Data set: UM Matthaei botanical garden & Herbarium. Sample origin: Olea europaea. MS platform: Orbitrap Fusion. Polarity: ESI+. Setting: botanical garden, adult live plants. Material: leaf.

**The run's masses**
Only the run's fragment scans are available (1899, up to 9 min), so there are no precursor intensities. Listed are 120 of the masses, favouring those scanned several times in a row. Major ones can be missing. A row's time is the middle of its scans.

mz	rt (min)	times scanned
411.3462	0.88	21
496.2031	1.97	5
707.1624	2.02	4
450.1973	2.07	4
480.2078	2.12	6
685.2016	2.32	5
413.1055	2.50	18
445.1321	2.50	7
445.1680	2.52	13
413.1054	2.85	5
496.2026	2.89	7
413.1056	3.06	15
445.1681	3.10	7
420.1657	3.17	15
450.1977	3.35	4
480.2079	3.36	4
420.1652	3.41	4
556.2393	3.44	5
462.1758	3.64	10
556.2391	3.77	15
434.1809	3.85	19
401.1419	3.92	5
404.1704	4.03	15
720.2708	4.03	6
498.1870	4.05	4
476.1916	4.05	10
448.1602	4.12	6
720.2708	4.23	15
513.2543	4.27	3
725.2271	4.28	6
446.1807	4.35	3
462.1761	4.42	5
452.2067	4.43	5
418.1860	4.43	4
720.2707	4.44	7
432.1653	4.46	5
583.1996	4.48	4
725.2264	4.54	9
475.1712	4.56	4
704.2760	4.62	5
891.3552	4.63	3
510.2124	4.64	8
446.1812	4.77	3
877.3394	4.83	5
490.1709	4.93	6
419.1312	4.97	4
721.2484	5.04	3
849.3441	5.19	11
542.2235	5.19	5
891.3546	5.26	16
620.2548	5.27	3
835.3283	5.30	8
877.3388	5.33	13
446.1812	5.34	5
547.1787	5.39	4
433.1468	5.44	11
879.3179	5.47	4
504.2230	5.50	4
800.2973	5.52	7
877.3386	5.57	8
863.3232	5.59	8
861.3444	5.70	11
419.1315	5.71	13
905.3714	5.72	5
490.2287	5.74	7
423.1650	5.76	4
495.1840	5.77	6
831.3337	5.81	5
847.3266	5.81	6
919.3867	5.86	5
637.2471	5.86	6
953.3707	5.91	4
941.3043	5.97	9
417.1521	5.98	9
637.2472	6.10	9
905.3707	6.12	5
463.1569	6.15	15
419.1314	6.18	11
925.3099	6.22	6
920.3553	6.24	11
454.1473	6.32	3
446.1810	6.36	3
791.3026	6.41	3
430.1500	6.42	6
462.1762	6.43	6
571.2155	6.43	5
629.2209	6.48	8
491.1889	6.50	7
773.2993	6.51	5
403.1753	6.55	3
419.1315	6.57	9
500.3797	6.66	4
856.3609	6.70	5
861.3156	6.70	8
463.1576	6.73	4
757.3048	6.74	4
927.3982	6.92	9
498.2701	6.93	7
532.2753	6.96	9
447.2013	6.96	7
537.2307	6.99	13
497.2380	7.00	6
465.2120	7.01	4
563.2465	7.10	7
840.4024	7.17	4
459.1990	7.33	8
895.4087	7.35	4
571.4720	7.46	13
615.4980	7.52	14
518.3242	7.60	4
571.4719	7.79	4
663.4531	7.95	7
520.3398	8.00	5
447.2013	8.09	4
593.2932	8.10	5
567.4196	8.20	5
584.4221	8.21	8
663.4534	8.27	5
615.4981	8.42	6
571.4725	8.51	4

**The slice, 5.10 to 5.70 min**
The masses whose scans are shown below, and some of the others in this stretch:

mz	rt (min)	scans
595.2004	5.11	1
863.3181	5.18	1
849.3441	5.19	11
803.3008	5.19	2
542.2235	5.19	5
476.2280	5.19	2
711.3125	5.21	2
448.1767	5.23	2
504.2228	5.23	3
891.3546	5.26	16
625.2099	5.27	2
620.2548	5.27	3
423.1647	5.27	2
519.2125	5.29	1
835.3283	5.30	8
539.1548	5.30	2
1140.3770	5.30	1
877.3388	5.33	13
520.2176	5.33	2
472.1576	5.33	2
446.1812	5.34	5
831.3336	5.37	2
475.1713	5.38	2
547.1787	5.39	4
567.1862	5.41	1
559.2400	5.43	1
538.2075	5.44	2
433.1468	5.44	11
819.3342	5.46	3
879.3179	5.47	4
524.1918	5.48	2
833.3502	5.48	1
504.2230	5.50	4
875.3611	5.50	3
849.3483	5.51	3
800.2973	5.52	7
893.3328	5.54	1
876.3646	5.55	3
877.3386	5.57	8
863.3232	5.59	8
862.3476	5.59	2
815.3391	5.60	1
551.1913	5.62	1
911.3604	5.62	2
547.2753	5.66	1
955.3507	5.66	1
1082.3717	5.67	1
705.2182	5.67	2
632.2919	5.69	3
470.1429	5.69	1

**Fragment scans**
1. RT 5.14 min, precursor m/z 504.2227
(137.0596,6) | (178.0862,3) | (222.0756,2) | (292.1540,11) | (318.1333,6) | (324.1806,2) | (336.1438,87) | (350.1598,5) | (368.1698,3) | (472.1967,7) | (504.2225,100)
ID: Level 4: C26H34NO9+.
Peak assignments:
  504.2225 = C26H34NO9+ precursor
  472.1967 = C25H30NO8+
  350.1598 = C18H24NO6+
  336.1438 = C17H22NO6+
  318.1333 = C17H20NO5+
  292.1540 = C16H22NO4+

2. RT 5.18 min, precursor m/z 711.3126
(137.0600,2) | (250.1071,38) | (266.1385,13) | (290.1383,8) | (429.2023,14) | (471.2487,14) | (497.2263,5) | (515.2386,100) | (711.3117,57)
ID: Formula candidates: C37H47N2O12+, score 0.13.

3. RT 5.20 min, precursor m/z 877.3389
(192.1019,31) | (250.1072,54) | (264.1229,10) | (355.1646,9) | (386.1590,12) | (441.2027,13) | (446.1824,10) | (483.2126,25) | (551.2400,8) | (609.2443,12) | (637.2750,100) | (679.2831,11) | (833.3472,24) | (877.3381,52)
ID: Precursor loses CO2 to 833.3472.

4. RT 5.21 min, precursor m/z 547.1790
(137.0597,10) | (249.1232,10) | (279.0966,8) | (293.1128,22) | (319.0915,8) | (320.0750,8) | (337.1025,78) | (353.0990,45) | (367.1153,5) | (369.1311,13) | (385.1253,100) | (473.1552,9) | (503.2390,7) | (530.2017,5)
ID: Tentative composition C27H31O12+. A better scan would help confirm this.

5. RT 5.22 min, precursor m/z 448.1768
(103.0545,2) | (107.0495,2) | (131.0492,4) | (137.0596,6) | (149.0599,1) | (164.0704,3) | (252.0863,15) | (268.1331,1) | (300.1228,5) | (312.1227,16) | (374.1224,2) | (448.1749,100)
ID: By mass alone: 107.0495 C7H7O+, 103.0545 C8H7+.

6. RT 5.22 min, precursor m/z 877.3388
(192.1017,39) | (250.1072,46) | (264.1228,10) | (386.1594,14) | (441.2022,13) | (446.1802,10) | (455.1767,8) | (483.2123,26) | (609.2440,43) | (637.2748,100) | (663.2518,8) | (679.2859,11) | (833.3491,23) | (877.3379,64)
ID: Precursor loses CO2 to 833.3491.

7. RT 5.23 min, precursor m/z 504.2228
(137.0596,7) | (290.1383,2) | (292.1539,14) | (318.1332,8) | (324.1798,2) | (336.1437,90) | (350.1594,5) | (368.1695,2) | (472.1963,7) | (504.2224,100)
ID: The ion is best explained as C26H34NO9+.
Peak assignments:
  504.2224 = C26H34NO9+ precursor
  472.1963 = C25H30NO8+
  350.1594 = C18H24NO6+
  336.1437 = C17H22NO6+
  318.1332 = C17H20NO5+
  292.1539 = C16H22NO4+

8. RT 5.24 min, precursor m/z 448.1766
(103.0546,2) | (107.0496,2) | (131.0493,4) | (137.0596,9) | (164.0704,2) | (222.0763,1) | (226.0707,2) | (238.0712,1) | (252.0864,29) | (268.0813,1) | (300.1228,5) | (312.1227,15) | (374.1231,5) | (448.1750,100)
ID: Formula candidates: C26H26NO6+, score 0.14. By mass alone: 107.0496 C7H7O+, 103.0546 C8H7+.

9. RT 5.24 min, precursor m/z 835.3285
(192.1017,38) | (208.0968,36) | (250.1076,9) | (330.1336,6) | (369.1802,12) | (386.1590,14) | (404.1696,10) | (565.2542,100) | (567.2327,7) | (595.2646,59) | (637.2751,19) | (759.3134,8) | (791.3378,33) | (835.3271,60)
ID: Precursor loses CO2 to 791.3378.

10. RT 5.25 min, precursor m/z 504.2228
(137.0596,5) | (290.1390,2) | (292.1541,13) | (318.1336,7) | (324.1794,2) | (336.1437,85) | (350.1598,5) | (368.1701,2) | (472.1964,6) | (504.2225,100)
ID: The ion is best explained as C26H34NO9+.
Peak assignments:
  504.2225 = C26H34NO9+ precursor
  472.1964 = C25H30NO8+
  350.1598 = C18H24NO6+
  336.1437 = C17H22NO6+
  318.1336 = C17H20NO5+
  292.1541 = C16H22NO4+

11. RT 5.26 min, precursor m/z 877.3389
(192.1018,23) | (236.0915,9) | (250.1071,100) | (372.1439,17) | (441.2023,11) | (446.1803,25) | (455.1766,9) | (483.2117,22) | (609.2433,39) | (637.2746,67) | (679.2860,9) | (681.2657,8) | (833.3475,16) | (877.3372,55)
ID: Precursor loses CO2 to 833.3475.

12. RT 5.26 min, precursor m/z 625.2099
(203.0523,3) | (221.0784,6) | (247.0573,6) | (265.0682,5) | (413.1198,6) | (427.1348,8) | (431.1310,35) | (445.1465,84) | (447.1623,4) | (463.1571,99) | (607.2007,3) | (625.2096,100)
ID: Ion C27H38NaO15+, likely [M+Na]+ of C27H38O15; structure open. Estimated probability 0.99. Likely class: Prenol lipids.
Chance of each structure for C27H38O15 [M+Na]+:
  CC=C1C(OC2OC(CO)C(O)C(O)C2O)OC=C(C(=O)OC)C1CC(=O)OCC(C(=O)O)C1CCC(C)C1C(=O)O: 0.32
  none of these: 0.68
Peak assignments:
  625.2096 = C27H38NaO15+ precursor
  463.1571 = C21H28NaO10+
  447.1623 = C21H28NaO9+
  445.1465 = C21H26NaO9+
  431.1310 = C20H24NaO9+
  413.1198 = C20H22NaO8+
  265.0682 = C11H14NaO6+
  247.0573 = C11H12NaO5+
  221.0784 = C10H14NaO4+

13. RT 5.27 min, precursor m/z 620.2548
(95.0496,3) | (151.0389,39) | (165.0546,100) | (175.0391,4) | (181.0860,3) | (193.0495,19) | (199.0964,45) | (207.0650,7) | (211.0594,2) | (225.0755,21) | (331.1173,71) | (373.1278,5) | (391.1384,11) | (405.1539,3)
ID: Comes out with scan 12, and the two masses fit one molecule, C27H38O15, as [M+Na]+ there and [M+NH4]+ here. The ion is then C27H42NO15+.
Chance of each structure for C27H38O15 [M+NH4]+:
  CC=C1C(OC2OC(CO)C(O)C(O)C2O)OC=C(C(=O)OC)C1CC(=O)OCC(C(=O)O)C1CCC(C)C1C(=O)O: 0.38
  none of these: 0.62
Peak assignments:
  331.1173 = C18H19O6+
  225.0755 = C11H13O5+
  207.0650 = C11H11O4+
  199.0964 = C10H15O4+
  193.0495 = C10H9O4+
  165.0546 = C9H9O3+
  151.0389 = C8H7O3+

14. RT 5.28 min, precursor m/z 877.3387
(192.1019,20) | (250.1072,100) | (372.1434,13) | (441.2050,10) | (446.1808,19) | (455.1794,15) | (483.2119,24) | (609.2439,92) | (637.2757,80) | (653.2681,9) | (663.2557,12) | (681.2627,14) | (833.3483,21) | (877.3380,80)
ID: Precursor loses CO2 to 833.3483.

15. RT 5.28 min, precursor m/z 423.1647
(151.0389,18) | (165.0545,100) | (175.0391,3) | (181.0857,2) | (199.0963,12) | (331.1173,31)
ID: The ion is C21H27O9+. Estimated probability 0.94. Likely class: Prenol lipids.
Peak assignments:
  331.1173 = C18H19O6+
  199.0963 = C10H15O4+
  165.0545 = C9H9O3+
  151.0389 = C8H7O3+

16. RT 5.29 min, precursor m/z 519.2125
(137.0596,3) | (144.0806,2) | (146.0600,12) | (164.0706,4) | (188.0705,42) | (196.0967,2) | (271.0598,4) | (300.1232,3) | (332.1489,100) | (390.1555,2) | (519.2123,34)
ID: Formula candidates: C29H31N2O7+, score 0.82. If right, neutral C29H30N2O7, [M+H]+. Assuming C29H31N2O7+: fragments: 332.1489 C18H22NO5+, 271.0598 C15H11O5+, 188.0705 C11H10NO2+, 146.0600 C9H8NO+.

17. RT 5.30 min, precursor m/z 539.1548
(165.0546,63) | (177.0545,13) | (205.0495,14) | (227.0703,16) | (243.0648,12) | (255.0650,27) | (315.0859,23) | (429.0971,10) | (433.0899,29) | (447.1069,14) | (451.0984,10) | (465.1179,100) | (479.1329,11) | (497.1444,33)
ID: The ion is C28H27O11+. Estimated probability 0.96.
Peak assignments:
  497.1444 = C26H25O10+
  479.1329 = C26H23O9+
  465.1179 = C25H21O9+
  447.1069 = C25H19O8+
  429.0971 = C25H17O7+
  315.0859 = C17H15O6+
  255.0650 = C15H11O4+
  243.0648 = C14H11O4+
  227.0703 = C14H11O3+
  205.0495 = C11H9O4+
  177.0545 = C10H9O3+
  165.0546 = C9H9O3+

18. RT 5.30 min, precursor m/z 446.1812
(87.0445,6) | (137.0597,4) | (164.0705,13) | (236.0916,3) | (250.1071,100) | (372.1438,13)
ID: Tentative composition C23H28NO8+. Estimated probability 0.80.
Peak assignments:
  372.1438 = C20H22NO6+
  250.1071 = C13H16NO4+
  164.0705 = C9H10NO2+
  87.0445 = C4H7O2+

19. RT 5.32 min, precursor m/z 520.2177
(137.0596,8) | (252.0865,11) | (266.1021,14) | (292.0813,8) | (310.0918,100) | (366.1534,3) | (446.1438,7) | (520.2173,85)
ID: Tentative composition C26H34NO10+. This ion alone may not settle the call. Estimated probability 0.74.
Peak assignments:
  520.2173 = C26H34NO10+ precursor
  446.1438 = C22H24NO9+
  310.0918 = C14H16NO7+
  292.0813 = C14H14NO6+
  266.1021 = C13H16NO5+
  252.0865 = C12H14NO5+

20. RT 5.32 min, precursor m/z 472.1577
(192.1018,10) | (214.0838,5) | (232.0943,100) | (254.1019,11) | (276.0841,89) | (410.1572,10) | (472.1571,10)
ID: Formula candidates: C22H27NNaO9+, score 0.58. If right, neutral C22H27NO9, [M+Na]+. Assuming C22H27NNaO9+: peaks explained: 410.1572 C21H25NNaO6+, 276.0841 C12H15NNaO5+, 254.1019 C12H16NO5+, 232.0943 C11H15NNaO3+, 214.0838 C11H13NNaO2+, 192.1018 C11H14NO2+.

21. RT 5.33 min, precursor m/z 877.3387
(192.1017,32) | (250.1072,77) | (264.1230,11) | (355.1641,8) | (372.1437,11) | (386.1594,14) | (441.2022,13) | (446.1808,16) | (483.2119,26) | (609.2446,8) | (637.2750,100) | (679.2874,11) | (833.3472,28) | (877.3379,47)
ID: Precursor loses CO2 to 833.3472.

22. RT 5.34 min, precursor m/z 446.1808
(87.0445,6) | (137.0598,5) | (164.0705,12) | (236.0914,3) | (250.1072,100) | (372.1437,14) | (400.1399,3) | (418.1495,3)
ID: Tentative composition C23H28NO8+. Estimated probability 0.80.
Peak assignments:
  372.1437 = C20H22NO6+
  250.1072 = C13H16NO4+
  164.0705 = C9H10NO2+
  87.0445 = C4H7O2+

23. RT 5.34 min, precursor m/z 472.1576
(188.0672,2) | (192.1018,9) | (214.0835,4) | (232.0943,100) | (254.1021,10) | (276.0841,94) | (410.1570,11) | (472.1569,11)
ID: Formula candidates: C22H27NNaO9+, score 0.59. If right, neutral C22H27NO9, [M+Na]+. Assuming C22H27NNaO9+: assigned product ions: 410.1570 C21H25NNaO6+, 276.0841 C12H15NNaO5+, 254.1021 C12H16NO5+, 232.0943 C11H15NNaO3+, 192.1018 C11H14NO2+.

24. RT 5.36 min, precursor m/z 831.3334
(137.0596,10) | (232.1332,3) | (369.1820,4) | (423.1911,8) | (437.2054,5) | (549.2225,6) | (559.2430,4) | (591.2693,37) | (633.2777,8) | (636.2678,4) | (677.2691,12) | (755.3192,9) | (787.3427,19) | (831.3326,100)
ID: Precursor loses CO2 to 787.3427.

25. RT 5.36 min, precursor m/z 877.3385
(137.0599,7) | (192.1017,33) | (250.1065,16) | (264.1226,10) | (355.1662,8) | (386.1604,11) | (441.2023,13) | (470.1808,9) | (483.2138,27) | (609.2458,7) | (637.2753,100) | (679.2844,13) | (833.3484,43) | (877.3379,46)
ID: Precursor loses CO2 to 833.3484.

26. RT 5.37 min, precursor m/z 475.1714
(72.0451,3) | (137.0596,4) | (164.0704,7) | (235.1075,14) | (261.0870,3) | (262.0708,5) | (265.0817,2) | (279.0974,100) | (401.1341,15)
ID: Formula candidates: C23H27N2O9+, score 0.78. If right, neutral C23H26N2O9, [M+H]+. Assuming C23H27N2O9+: fragment formulas: 401.1341 C20H21N2O7+, 279.0974 C13H15N2O5+, 262.0708 C13H12NO5+, 235.1075 C12H15N2O3+, 164.0704 C9H10NO2+.

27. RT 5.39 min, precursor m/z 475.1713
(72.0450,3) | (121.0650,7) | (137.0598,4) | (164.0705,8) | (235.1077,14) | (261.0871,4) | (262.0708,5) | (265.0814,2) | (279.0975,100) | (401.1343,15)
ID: Formula candidates: C23H27N2O9+, score 0.78. If right, neutral C23H26N2O9, [M+H]+. Assuming C23H27N2O9+: assigned ions: 401.1343 C20H21N2O7+, 279.0975 C13H15N2O5+, 262.0708 C13H12NO5+, 235.1077 C12H15N2O3+, 164.0705 C9H10NO2+, 121.0650 C8H9O+.

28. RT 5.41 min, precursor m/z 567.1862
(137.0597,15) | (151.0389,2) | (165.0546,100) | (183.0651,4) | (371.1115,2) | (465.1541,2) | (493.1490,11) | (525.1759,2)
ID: Tentative composition C30H31O11+. Estimated probability 0.73.
Peak assignments:
  493.1490 = C27H25O9+
  165.0546 = C9H9O3+

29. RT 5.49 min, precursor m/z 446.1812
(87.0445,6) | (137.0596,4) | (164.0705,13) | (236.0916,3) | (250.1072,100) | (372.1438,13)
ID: Tentative composition C23H28NO8+. Estimated probability 0.80.
Peak assignments:
  372.1438 = C20H22NO6+
  250.1072 = C13H16NO4+
  164.0705 = C9H10NO2+
  87.0445 = C4H7O2+

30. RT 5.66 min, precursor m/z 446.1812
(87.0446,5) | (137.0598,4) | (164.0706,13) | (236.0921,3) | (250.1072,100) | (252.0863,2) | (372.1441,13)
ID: Tentative composition C23H28NO8+. Estimated probability 0.80.
Peak assignments:
  372.1441 = C20H22NO6+
  250.1072 = C13H16NO4+
  164.0706 = C9H10NO2+
  87.0446 = C4H7O2+

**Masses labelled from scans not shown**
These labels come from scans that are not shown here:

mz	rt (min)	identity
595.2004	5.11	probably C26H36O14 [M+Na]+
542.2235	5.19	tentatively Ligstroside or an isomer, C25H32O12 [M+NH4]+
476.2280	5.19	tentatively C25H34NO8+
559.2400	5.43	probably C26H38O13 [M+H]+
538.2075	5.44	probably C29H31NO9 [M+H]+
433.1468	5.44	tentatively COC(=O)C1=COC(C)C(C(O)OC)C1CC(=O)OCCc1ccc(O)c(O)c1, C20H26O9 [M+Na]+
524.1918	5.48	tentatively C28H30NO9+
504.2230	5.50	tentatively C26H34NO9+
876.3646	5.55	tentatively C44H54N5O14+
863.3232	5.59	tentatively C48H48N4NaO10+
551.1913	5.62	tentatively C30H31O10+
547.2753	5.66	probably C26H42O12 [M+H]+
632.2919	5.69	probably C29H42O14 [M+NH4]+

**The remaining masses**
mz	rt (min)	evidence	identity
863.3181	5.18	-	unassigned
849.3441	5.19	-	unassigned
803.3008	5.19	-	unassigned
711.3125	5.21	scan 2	unassigned
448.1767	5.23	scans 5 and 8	unassigned
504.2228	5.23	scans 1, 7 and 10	C26H34NO9+
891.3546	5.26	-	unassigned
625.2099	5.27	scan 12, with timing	probably [M+Na]+ of the molecule that gives 620.2548 (C27H38O15)
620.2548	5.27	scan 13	probably C27H38O15 [M+NH4]+
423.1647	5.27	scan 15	C21H27O9+
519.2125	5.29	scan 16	unassigned
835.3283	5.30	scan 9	unassigned
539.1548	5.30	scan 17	C28H27O11+
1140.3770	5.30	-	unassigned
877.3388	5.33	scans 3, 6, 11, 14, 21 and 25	unassigned
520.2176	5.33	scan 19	tentatively C26H34NO10+
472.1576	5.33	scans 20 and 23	unassigned
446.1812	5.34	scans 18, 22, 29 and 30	tentatively C23H28NO8+
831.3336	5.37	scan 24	unassigned
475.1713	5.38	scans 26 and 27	unassigned
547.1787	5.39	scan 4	tentatively C27H31O12+
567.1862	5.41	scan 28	tentatively C30H31O11+
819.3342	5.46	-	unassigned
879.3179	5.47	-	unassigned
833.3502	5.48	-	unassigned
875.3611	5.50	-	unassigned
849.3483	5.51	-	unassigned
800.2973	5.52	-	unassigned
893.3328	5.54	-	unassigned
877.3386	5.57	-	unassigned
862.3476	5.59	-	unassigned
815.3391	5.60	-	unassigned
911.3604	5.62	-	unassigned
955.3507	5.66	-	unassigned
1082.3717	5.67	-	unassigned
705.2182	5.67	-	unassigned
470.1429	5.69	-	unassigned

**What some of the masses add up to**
- At 5.27 min, 2 masses probably come from one molecule, C27H38O15: 620.2548 [M+NH4]+ and 625.2099 [M+Na]+.